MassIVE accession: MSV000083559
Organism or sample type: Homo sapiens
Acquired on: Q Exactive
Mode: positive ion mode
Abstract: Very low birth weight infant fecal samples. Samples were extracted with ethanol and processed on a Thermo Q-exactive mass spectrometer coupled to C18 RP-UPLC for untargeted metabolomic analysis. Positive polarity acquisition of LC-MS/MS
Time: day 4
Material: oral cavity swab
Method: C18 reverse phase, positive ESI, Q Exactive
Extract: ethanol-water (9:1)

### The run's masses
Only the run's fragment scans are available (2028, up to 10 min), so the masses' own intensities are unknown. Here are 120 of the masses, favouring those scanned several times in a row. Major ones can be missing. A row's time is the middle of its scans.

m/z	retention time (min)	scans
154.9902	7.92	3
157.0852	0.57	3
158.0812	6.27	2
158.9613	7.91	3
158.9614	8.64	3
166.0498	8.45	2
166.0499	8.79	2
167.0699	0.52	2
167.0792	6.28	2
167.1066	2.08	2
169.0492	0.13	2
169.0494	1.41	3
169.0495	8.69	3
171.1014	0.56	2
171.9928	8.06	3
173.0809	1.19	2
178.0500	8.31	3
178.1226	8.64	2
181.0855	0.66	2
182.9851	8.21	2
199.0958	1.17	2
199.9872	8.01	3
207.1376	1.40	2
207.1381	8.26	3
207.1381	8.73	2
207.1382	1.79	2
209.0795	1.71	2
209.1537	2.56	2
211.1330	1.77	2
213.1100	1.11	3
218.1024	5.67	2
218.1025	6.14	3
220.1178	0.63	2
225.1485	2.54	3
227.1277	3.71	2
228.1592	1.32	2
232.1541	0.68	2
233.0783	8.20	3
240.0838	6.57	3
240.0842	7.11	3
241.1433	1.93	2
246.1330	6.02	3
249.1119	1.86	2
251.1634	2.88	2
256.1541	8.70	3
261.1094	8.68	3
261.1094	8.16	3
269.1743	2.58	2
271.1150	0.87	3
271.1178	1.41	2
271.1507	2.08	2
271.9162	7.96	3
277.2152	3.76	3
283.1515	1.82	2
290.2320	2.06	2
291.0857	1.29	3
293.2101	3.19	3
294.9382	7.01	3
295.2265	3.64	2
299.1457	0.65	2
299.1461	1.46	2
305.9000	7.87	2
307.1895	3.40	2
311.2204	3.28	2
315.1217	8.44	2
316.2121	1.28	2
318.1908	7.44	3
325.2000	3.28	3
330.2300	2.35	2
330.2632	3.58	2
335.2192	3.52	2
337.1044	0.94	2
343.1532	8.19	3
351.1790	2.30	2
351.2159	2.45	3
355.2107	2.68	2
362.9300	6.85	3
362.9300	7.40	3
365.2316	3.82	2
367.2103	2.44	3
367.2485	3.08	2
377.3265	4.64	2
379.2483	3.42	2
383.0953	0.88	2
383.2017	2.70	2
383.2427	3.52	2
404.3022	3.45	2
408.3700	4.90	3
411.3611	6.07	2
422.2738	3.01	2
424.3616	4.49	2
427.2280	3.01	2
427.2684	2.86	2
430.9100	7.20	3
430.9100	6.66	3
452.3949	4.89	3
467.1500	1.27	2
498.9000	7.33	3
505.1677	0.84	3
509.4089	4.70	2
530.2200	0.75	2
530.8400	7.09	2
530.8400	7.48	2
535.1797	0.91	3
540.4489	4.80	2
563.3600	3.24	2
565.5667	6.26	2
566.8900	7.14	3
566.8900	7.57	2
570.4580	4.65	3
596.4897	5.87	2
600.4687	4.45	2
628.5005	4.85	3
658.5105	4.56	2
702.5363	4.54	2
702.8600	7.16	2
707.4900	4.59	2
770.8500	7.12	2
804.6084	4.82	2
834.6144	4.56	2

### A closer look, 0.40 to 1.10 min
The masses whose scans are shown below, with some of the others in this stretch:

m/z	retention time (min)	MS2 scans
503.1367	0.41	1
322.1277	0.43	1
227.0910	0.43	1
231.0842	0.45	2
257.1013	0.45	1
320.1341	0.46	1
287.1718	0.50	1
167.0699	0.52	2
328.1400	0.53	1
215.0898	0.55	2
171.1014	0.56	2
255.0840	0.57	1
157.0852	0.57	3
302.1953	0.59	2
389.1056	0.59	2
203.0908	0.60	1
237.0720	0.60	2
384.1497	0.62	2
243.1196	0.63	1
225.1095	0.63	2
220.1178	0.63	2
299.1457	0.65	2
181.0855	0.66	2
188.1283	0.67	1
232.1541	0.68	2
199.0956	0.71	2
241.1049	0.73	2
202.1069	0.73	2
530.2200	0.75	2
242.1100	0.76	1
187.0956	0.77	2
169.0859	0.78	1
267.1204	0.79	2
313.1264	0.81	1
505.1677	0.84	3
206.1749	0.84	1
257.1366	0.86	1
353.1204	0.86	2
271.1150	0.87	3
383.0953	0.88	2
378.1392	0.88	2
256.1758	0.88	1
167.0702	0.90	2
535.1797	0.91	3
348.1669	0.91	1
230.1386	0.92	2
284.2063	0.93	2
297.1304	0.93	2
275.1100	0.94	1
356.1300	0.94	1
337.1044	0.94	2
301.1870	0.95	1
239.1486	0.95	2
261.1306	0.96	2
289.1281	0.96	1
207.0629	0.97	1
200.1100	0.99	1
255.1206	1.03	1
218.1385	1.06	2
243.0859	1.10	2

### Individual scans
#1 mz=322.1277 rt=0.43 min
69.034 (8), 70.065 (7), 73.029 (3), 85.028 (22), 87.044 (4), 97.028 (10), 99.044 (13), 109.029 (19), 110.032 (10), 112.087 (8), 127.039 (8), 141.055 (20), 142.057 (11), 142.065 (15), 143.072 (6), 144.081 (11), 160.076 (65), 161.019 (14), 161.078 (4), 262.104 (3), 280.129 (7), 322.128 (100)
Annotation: C16H20NO6+; most likely C16H19NO6 as [M+H]+. No structure assigned.
Peak formulas, by exact mass: m/z 69.034 C4H5O+; m/z 70.065 C4H8N+; m/z 73.029 C3H5O2+; m/z 85.028 C4H5O2+; m/z 87.044 C4H7O2+; m/z 97.028 C5H5O2+; m/z 99.044 C5H7O2+; m/z 109.029 C6H5O2+; m/z 127.039 C6H7O3+; m/z 141.055 C7H9O3+; m/z 142.065 C10H8N+; m/z 144.081 C10H10N+; m/z 160.076 C10H10NO+; m/z 280.129 C15H20O5+•; m/z 322.128 precursor

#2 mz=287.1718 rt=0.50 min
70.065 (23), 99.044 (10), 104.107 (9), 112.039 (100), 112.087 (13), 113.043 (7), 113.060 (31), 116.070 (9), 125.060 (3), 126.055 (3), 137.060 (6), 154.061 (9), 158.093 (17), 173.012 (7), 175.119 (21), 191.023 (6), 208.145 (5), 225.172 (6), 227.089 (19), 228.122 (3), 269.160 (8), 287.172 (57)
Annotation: C12H23N4O4+; most likely C12H22N4O4 as [M+H]+. No structure assigned. Likely class: Carboxylic acids and derivatives.
Peak formulas, by exact mass: m/z 70.065 C4H8N+; m/z 99.044 C5H7O2+; m/z 104.107 C5H14NO+; m/z 112.039 C5H6NO2+; m/z 112.087 C5H10N3+; m/z 113.060 C6H9O2+; m/z 116.070 C5H10NO2+; m/z 137.060 C8H9O2+; m/z 154.061 C6H8N3O2+; m/z 158.093 C6H12N3O2+; m/z 175.119 C6H15N4O2+; m/z 208.145 C11H18N3O+ (CH5NO3 lost); m/z 225.172 C11H21N4O+ (CH2O3 lost); m/z 227.089 C9H13N3O4+•; m/z 269.160 C12H21N4O3+ (H2O lost); m/z 287.172 precursor

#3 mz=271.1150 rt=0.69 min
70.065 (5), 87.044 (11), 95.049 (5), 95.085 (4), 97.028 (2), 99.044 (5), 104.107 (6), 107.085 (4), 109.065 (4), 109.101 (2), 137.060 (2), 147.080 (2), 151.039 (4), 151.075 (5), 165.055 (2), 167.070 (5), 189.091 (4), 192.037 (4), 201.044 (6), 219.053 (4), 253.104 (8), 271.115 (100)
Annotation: Precursor loses H2O to 253.104. Fragments with one fitting formula: 109.101 C8H13+, 107.085 C8H11+, 104.107 C5H14NO+, 95.085 C7H11+, 87.044 C4H7O2+, 70.065 C4H8N+.

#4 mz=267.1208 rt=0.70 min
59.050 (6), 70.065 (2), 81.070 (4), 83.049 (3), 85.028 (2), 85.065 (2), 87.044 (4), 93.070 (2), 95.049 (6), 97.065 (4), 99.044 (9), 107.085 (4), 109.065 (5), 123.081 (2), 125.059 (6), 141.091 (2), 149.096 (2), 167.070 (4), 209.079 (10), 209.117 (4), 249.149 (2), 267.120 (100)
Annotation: Fragments with one fitting formula: 107.085 C8H11+, 93.070 C7H9+, 87.044 C4H7O2+, 85.028 C4H5O2+, 81.070 C6H9+, 70.065 C4H8N+, 59.050 C3H7O+.

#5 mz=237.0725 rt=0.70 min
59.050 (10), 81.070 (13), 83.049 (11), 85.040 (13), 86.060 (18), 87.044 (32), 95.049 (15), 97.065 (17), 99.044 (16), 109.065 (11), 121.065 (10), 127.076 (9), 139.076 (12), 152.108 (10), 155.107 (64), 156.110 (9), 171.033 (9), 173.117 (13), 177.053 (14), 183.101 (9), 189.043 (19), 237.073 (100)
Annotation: C10H14NaO5+; most likely C10H14O5 as [M+Na]+. No structure assigned.

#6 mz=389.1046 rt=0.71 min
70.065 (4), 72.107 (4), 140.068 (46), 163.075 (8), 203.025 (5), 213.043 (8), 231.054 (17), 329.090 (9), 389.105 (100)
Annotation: Ion formula C14H22NaO11+; adduct and structure open. This ion alone may not settle the call.

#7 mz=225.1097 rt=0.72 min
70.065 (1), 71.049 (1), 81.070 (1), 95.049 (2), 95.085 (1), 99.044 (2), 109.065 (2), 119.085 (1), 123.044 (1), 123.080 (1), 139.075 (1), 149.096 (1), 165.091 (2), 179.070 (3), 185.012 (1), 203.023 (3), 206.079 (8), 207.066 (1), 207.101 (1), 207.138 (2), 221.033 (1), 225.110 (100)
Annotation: Fragments with one fitting formula: 95.085 C7H11+, 81.070 C6H9+, 71.049 C4H7O+, 70.065 C4H8N+.

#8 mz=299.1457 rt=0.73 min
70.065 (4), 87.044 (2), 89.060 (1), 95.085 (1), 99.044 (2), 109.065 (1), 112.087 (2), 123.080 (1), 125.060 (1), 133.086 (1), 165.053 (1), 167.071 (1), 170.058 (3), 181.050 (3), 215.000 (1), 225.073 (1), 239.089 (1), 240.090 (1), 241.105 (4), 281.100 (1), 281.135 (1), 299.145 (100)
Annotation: Precursor loses H2O to 281.135. Fragments with one fitting formula: 133.086 C6H13O3+, 112.087 C5H10N3+, 95.085 C7H11+, 89.060 C4H9O2+, 87.044 C4H7O2+, 70.065 C4H8N+.

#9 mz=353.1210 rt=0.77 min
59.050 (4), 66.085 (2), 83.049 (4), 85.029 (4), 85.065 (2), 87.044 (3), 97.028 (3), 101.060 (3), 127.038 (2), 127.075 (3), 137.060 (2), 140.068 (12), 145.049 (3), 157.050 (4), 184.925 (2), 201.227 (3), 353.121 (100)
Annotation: C15H22NaO8+; most likely C15H22O8 as [M+Na]+. No structure assigned. This scan alone may not settle the call.
Peak formulas, by exact mass: m/z 59.050 C3H7O+; m/z 83.049 C5H7O+; m/z 85.029 C4H5O2+; m/z 85.065 C5H9O+; m/z 87.044 C4H7O2+; m/z 97.028 C5H5O2+; m/z 101.060 C5H9O2+; m/z 127.038 C6H7O3+; m/z 127.075 C7H11O2+; m/z 137.060 C8H9O2+; m/z 145.049 C6H9O4+; m/z 157.050 C7H9O4+; m/z 353.121 precursor

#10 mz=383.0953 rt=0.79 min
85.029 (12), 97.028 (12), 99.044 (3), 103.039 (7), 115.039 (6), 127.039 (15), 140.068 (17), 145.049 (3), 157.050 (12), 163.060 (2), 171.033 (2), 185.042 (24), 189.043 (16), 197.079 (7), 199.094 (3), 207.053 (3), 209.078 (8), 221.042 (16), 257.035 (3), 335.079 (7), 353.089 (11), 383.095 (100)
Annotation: C15H20NaO10+; most likely C15H20O10 as [M+Na]+. No structure assigned.
Peak formulas, by exact mass: m/z 85.029 C4H5O2+; m/z 97.028 C5H5O2+; m/z 99.044 C5H7O2+; m/z 103.039 C4H7O3+; m/z 115.039 C5H7O3+; m/z 127.039 C6H7O3+; m/z 145.049 C6H9O4+; m/z 157.050 C7H9O4+; m/z 163.060 C6H11O5+; m/z 185.042 C6H10NaO5+; m/z 197.079 C8H14NaO4+; m/z 199.094 C8H16NaO4+; m/z 209.078 C9H14NaO4+; m/z 221.042 C9H10NaO5+; m/z 383.095 precursor

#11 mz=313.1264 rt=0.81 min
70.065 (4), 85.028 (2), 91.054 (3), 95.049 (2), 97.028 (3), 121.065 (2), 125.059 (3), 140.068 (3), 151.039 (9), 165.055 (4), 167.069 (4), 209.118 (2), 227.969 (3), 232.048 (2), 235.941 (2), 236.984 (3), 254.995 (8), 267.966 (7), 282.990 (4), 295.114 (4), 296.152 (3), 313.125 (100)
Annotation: Precursor loses C6H10O4 to 167.069. Fragments with one fitting formula: 121.065 C8H9O+, 91.054 C7H7+, 85.028 C4H5O2+, 70.065 C4H8N+.

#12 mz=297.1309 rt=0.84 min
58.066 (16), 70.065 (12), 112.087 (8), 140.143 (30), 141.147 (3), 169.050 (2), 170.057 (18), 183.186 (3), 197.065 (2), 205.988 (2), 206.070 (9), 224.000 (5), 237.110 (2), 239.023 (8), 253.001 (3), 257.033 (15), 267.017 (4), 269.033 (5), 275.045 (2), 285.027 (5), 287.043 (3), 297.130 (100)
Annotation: Fragments with one fitting formula: 70.065 C4H8N+, 58.066 C3H8N+.

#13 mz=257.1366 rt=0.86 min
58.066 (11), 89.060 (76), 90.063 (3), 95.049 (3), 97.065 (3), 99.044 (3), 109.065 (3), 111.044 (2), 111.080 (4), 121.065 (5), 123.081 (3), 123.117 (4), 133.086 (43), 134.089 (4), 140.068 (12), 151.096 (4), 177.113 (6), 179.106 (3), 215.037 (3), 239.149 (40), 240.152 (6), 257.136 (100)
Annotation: Fragments with one fitting formula: 89.060 C4H9O2+, 58.066 C3H8N+.

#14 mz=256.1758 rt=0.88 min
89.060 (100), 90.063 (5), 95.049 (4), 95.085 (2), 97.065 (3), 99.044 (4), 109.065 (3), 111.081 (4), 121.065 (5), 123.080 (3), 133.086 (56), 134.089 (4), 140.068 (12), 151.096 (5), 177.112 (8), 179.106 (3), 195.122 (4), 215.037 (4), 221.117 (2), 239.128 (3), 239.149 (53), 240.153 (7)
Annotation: Likely pentaethylene glycol, OCCOCCOCCOCCOCCO (C10H22O6, [M+NH4]+).
Ranked candidates for C10H22O6 [M+NH4]+: pentaethylene glycol, OCCOCCOCCOCCOCCO (0.80); other (0.20)
Peak formulas, by exact mass: m/z 89.060 C4H9O2+ from *CCOCCO; m/z 95.049 C6H7O+; m/z 99.044 C5H7O2+; m/z 111.081 C7H11O+; m/z 121.065 C8H9O+; m/z 133.086 C6H13O3+ from *CCOCCOCCO; m/z 151.096 C6H15O4+ from *OCCOCCOCCO; m/z 177.112 C8H17O4+ from *CCOCCOCCOCCO; m/z 239.149 C10H23O6+ (NH3 lost)

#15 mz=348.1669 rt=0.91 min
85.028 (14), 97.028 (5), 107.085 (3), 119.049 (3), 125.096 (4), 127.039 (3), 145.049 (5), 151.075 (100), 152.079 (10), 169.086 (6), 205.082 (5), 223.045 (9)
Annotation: Comes out with scan 9, and the two masses fit one molecule, C15H22O8, as [M+Na]+ there and [M+NH4]+ here. Likely COc1cc(CCO)ccc1OC1OC(CO)C(O)C(O)C1O or a close isomer (C15H22O8, [M+NH4]+). Likely class: Organooxygen compounds.
Ranked candidates for C15H22O8 [M+NH4]+: COc1cc(CCO)ccc1OC1OC(CO)C(O)C(O)C1O (0.12); COc1cc(CCOC2OC(CO)C(O)C(O)C2O)ccc1O (0.08); COc1ccc(CCO)cc1OC1OC(CO)C(O)C(O)C1O (in silico) (0.03); other (0.77)
Peak formulas, by exact mass: m/z 85.028 C4H5O2+; m/z 97.028 C5H5O2+; m/z 145.049 C6H9O4+; m/z 151.075 C9H11O2+; m/z 169.086 C9H13O3+; m/z 223.045 C7H11O8+

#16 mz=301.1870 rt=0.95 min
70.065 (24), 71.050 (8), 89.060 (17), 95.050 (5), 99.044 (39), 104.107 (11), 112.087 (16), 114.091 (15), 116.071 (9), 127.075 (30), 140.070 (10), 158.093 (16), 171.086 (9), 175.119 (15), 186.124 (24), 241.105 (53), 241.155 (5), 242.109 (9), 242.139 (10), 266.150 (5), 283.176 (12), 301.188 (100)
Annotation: C13H25N4O4+; most likely C13H24N4O4 as [M+H]+. No structure assigned. Likely class: Carboxylic acids and derivatives.
Peak formulas, by exact mass: m/z 70.065 C4H8N+; m/z 71.050 C4H7O+; m/z 89.060 C4H9O2+; m/z 95.050 C6H7O+; m/z 99.044 C5H7O2+; m/z 104.107 C5H14NO+; m/z 112.087 C5H10N3+; m/z 114.091 C6H12NO+; m/z 116.071 C5H10NO2+; m/z 127.075 C7H11O2+; m/z 140.070 C7H10NO2+; m/z 158.093 C6H12N3O2+; m/z 175.119 C6H15N4O2+; m/z 186.124 C8H16N3O2+; m/z 241.105 C10H15N3O4+•; m/z 241.155 C12H21N2O3+ (CH4N2O lost); m/z 242.139 C12H20NO4+ (CH5N3 lost); m/z 266.150 C13H20N3O3+ (H2O + NH3 lost); m/z 283.176 C13H23N4O3+ (H2O lost); m/z 301.188 precursor

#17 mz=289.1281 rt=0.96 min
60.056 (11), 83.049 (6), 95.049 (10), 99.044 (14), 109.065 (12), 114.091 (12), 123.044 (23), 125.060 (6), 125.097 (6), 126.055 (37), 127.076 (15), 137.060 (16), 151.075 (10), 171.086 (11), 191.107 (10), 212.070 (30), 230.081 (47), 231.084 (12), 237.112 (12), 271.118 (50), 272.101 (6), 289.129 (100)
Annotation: Ion formula probably C14H17N4O3+. This scan alone may not settle the call.
Peak formulas, by exact mass: m/z 83.049 C5H7O+; m/z 95.049 C6H7O+; m/z 99.044 C5H7O2+; m/z 109.065 C7H9O+; m/z 114.091 C6H12NO+; m/z 123.044 C7H7O2+; m/z 125.060 C7H9O2+; m/z 126.055 C6H8NO2+; m/z 127.076 C7H11O2+; m/z 137.060 C8H9O2+; m/z 151.075 C9H11O2+; m/z 191.107 C12H15O2+ (C2H2N4O lost); m/z 212.070 C13H10NO2+ (CH7N3O lost); m/z 230.081 C13H12NO3+ (CH5N3 lost); m/z 237.112 C11H15N3O3+•; m/z 271.118 C14H15N4O2+ (H2O lost); m/z 289.129 precursor

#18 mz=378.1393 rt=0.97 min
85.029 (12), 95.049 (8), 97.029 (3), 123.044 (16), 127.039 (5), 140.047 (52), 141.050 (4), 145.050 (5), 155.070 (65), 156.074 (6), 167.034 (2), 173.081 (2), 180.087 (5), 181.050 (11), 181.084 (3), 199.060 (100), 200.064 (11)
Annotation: Appears at about the same time as scan 10, and the two masses fit one molecule, C15H20O10, as [M+Na]+ there and [M+NH4]+ here. [M+NH4]+ of C15H20O10: Glucosyringic acid, COc1cc(C(=O)O)cc(OC)c1OC1OC(CO)C(O)C(O)C1O, or an isomer much like it.
Ranked candidates for C15H20O10 [M+NH4]+: Glucosyringic acid, COc1cc(C(=O)O)cc(OC)c1OC1OC(CO)C(O)C(O)C1O (0.40); Benzoic acid + 1O, 2MeO, O-Hex, COc1cc(C(=O)OC2OC(CO)C(O)C(O)C2O)cc(OC)c1O (0.12); other (0.48)
Peak formulas, by exact mass: m/z 85.029 C4H5O2+; m/z 95.049 C6H7O+; m/z 123.044 C7H7O2+; m/z 127.039 C6H7O3+; m/z 140.047 C7H8O3+•; m/z 145.050 C6H9O4+; m/z 155.070 C8H11O3+; m/z 180.087 C6H14NO5+; m/z 181.050 C9H9O4+; m/z 199.060 C9H11O5+

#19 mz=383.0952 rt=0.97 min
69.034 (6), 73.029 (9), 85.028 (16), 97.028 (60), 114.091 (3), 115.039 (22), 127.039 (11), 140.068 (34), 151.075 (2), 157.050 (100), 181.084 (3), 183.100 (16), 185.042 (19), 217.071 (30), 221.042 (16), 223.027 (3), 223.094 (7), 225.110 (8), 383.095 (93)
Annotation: Elutes with scan 18, and the two masses fit one molecule, C15H20O10, as [M+NH4]+ there and [M+Na]+ here. That would make the ion C15H20NaO10+.
Peak formulas, by exact mass: m/z 69.034 C4H5O+; m/z 73.029 C3H5O2+; m/z 85.028 C4H5O2+; m/z 97.028 C5H5O2+; m/z 115.039 C5H7O3+; m/z 127.039 C6H7O3+; m/z 157.050 C7H9O4+; m/z 183.100 C8H16NaO3+; m/z 185.042 C6H10NaO5+; m/z 217.071 C9H13O6+; m/z 221.042 C9H10NaO5+; m/z 223.094 C10H16NaO4+; m/z 383.095 precursor

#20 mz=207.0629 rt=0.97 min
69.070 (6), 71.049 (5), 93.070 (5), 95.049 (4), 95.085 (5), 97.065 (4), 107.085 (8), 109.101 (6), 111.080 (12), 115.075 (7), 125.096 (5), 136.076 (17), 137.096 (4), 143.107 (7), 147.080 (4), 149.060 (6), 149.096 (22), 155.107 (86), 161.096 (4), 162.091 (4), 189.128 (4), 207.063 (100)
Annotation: Ion formula probably C9H12NaO4+. Much of the strong signal is not assigned to this ion.

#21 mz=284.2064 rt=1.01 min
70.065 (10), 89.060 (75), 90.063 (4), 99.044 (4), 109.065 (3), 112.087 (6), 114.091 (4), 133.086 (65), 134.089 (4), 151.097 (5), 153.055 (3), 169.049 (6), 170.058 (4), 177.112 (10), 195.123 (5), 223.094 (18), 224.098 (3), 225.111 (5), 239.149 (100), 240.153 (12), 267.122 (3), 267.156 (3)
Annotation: Tentatively 3,6,9,12,15-Pentaoxaheptadecan-1-ol, CCOCCOCCOCCOCCOCCO (C12H26O6, [M+NH4]+).
Ranked candidates for C12H26O6 [M+NH4]+: 3,6,9,12,15-Pentaoxaheptadecan-1-ol, CCOCCOCCOCCOCCOCCO (0.53); other (0.47)
Peak formulas, by exact mass: m/z 89.060 C4H9O2+; m/z 99.044 C5H7O2+; m/z 133.086 C6H13O3+; m/z 151.097 C6H15O4+; m/z 195.123 C8H19O5+ (C4H11NO lost); m/z 239.149 C10H23O6+ (C2H7N lost)

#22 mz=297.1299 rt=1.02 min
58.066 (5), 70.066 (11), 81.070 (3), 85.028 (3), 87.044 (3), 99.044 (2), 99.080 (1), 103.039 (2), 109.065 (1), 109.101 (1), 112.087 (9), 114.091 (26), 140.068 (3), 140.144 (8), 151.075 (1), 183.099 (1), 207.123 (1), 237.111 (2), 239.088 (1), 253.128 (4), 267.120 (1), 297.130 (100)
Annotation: Fragments with one fitting formula: 103.039 C4H7O3+, 87.044 C4H7O2+, 85.028 C4H5O2+, 81.070 C6H9+, 70.066 C4H8N+, 58.066 C3H8N+.

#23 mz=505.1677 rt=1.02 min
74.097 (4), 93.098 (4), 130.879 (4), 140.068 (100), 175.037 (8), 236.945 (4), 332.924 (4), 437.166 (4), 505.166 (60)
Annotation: Ion formula C23H30NaO11+; adduct and structure open. This ion alone may not settle the call. Much of the strong signal is not assigned to this ion.

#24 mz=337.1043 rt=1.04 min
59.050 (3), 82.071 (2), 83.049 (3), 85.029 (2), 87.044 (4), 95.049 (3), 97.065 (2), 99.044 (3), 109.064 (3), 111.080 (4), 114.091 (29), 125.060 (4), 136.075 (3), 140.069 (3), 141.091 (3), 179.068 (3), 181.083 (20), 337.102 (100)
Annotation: Ion formula probably C18H18NaO5+. This scan alone may not settle the call.

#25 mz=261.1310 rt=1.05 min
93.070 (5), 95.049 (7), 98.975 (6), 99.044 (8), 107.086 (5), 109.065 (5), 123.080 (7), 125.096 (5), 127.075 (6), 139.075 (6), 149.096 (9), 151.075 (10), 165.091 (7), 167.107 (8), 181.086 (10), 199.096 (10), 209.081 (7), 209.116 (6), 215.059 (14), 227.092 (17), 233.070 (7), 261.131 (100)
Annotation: Elutes with scan 14, and together they fit one molecule, C10H22O6, as [M+NH4]+ there and [M+Na]+ here. So this ion is probably C10H22NaO6+.

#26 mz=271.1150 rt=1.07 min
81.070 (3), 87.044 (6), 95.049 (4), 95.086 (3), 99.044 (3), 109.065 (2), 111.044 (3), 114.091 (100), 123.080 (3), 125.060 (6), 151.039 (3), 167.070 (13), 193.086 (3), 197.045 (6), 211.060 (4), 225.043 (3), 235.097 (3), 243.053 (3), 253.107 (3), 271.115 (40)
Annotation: Ion formula probably C11H20NaO6+. This scan alone may not settle the call. Much of the strong signal is not assigned to this ion.

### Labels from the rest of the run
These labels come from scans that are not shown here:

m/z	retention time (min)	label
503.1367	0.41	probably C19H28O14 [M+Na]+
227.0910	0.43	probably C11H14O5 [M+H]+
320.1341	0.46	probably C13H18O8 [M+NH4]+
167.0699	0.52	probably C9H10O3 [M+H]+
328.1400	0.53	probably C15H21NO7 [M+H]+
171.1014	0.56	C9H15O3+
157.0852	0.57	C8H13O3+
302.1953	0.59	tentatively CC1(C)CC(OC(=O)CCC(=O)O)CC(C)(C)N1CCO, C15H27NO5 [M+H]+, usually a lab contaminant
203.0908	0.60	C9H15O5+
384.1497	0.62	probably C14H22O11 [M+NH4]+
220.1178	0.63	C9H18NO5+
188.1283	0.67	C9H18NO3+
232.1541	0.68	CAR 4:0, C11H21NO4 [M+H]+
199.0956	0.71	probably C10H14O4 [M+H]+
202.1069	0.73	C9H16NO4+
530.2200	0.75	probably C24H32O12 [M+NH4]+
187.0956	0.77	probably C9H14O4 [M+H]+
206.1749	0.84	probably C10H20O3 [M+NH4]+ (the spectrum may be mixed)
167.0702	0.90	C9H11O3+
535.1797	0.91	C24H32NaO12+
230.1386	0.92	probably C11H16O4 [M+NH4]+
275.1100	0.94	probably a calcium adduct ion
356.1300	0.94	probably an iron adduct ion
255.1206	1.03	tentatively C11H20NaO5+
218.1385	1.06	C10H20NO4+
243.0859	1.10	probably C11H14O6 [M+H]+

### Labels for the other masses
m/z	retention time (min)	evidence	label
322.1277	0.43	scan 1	probably C16H19NO6 [M+H]+
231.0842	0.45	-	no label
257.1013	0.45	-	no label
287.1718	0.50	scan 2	probably C12H22N4O4 [M+H]+
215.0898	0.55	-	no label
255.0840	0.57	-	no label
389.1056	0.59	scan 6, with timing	probably [M+Na]+ of the molecule that gives 384.1497 (C14H22O11)
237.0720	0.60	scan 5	probably C10H14O5 [M+Na]+
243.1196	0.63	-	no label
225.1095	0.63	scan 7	no label
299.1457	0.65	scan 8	no label
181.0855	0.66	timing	probably [M+H-H2O]+ of the molecule that gives 199.0956 (C10H14O4)
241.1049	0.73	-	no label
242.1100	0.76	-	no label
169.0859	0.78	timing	probably [M+H-H2O]+ of the molecule that gives 187.0956 (C9H14O4)
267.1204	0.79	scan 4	no label
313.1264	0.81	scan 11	no label
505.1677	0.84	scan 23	probably C23H30NaO11+ (the spectrum may be mixed)
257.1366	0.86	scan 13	no label
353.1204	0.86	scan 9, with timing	probably [M+Na]+ of the molecule that gives 348.1669 (likely COc1cc(CCO)ccc1OC1OC(CO)C(O)C(O)C1O or an isomer)
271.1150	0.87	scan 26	tentatively C11H20NaO6+ (the spectrum may be mixed)
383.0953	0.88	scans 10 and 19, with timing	probably [M+Na]+ of the molecule that gives 378.1392 (Glucosyringic acid or an isomer)
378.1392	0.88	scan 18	Glucosyringic acid or an isomer, C15H20O10 [M+NH4]+
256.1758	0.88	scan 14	likely pentaethylene glycol, C10H22O6 [M+NH4]+, usually a lab contaminant
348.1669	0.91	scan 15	likely COc1cc(CCO)ccc1OC1OC(CO)C(O)C(O)C1O or an isomer, C15H22O8 [M+NH4]+
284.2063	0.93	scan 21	tentatively 3,6,9,12,15-Pentaoxaheptadecan-1-ol, C12H26O6 [M+NH4]+, usually a lab contaminant
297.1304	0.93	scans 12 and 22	no label
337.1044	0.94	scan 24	tentatively C18H18NaO5+
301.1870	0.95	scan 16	probably C13H24N4O4 [M+H]+
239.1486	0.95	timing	probably [M+H]+ of the molecule that gives 256.1758 (likely pentaethylene glycol), usually a lab contaminant
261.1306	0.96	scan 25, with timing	probably [M+Na]+ of the molecule that gives 256.1758 (likely pentaethylene glycol), usually a lab contaminant
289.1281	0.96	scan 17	tentatively C14H17N4O3+
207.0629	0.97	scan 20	tentatively C9H12NaO4+ (the spectrum may be mixed)
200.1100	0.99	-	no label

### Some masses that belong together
- At 0.62 min, 2 masses probably come from one molecule, C14H22O11: 384.1497 [M+NH4]+ and 389.1056 [M+Na]+.
- At 0.71 min, 2 masses probably come from one molecule, C10H14O4: 199.0956 [M+H]+ and 181.0855 [M+H-H2O]+.
- At 0.77 min, 2 masses probably come from one molecule, C9H14O4: 187.0956 [M+H]+ and 169.0859 [M+H-H2O]+.
- At 0.88 min, 2 masses probably come from one molecule, Glucosyringic acid or an isomer (C15H20O10): 378.1392 [M+NH4]+ and 383.0953 [M+Na]+.
- At 0.88 min, 3 masses probably come from one molecule, likely pentaethylene glycol (C10H22O6), usually a lab contaminant: 256.1758 [M+NH4]+, 239.1486 [M+H]+ and 261.1306 [M+Na]+.
- At 0.91 min, 2 masses probably come from one molecule, likely COc1cc(CCO)ccc1OC1OC(CO)C(O)C(O)C1O or an isomer (C15H22O8): 348.1669 [M+NH4]+ and 353.1204 [M+Na]+.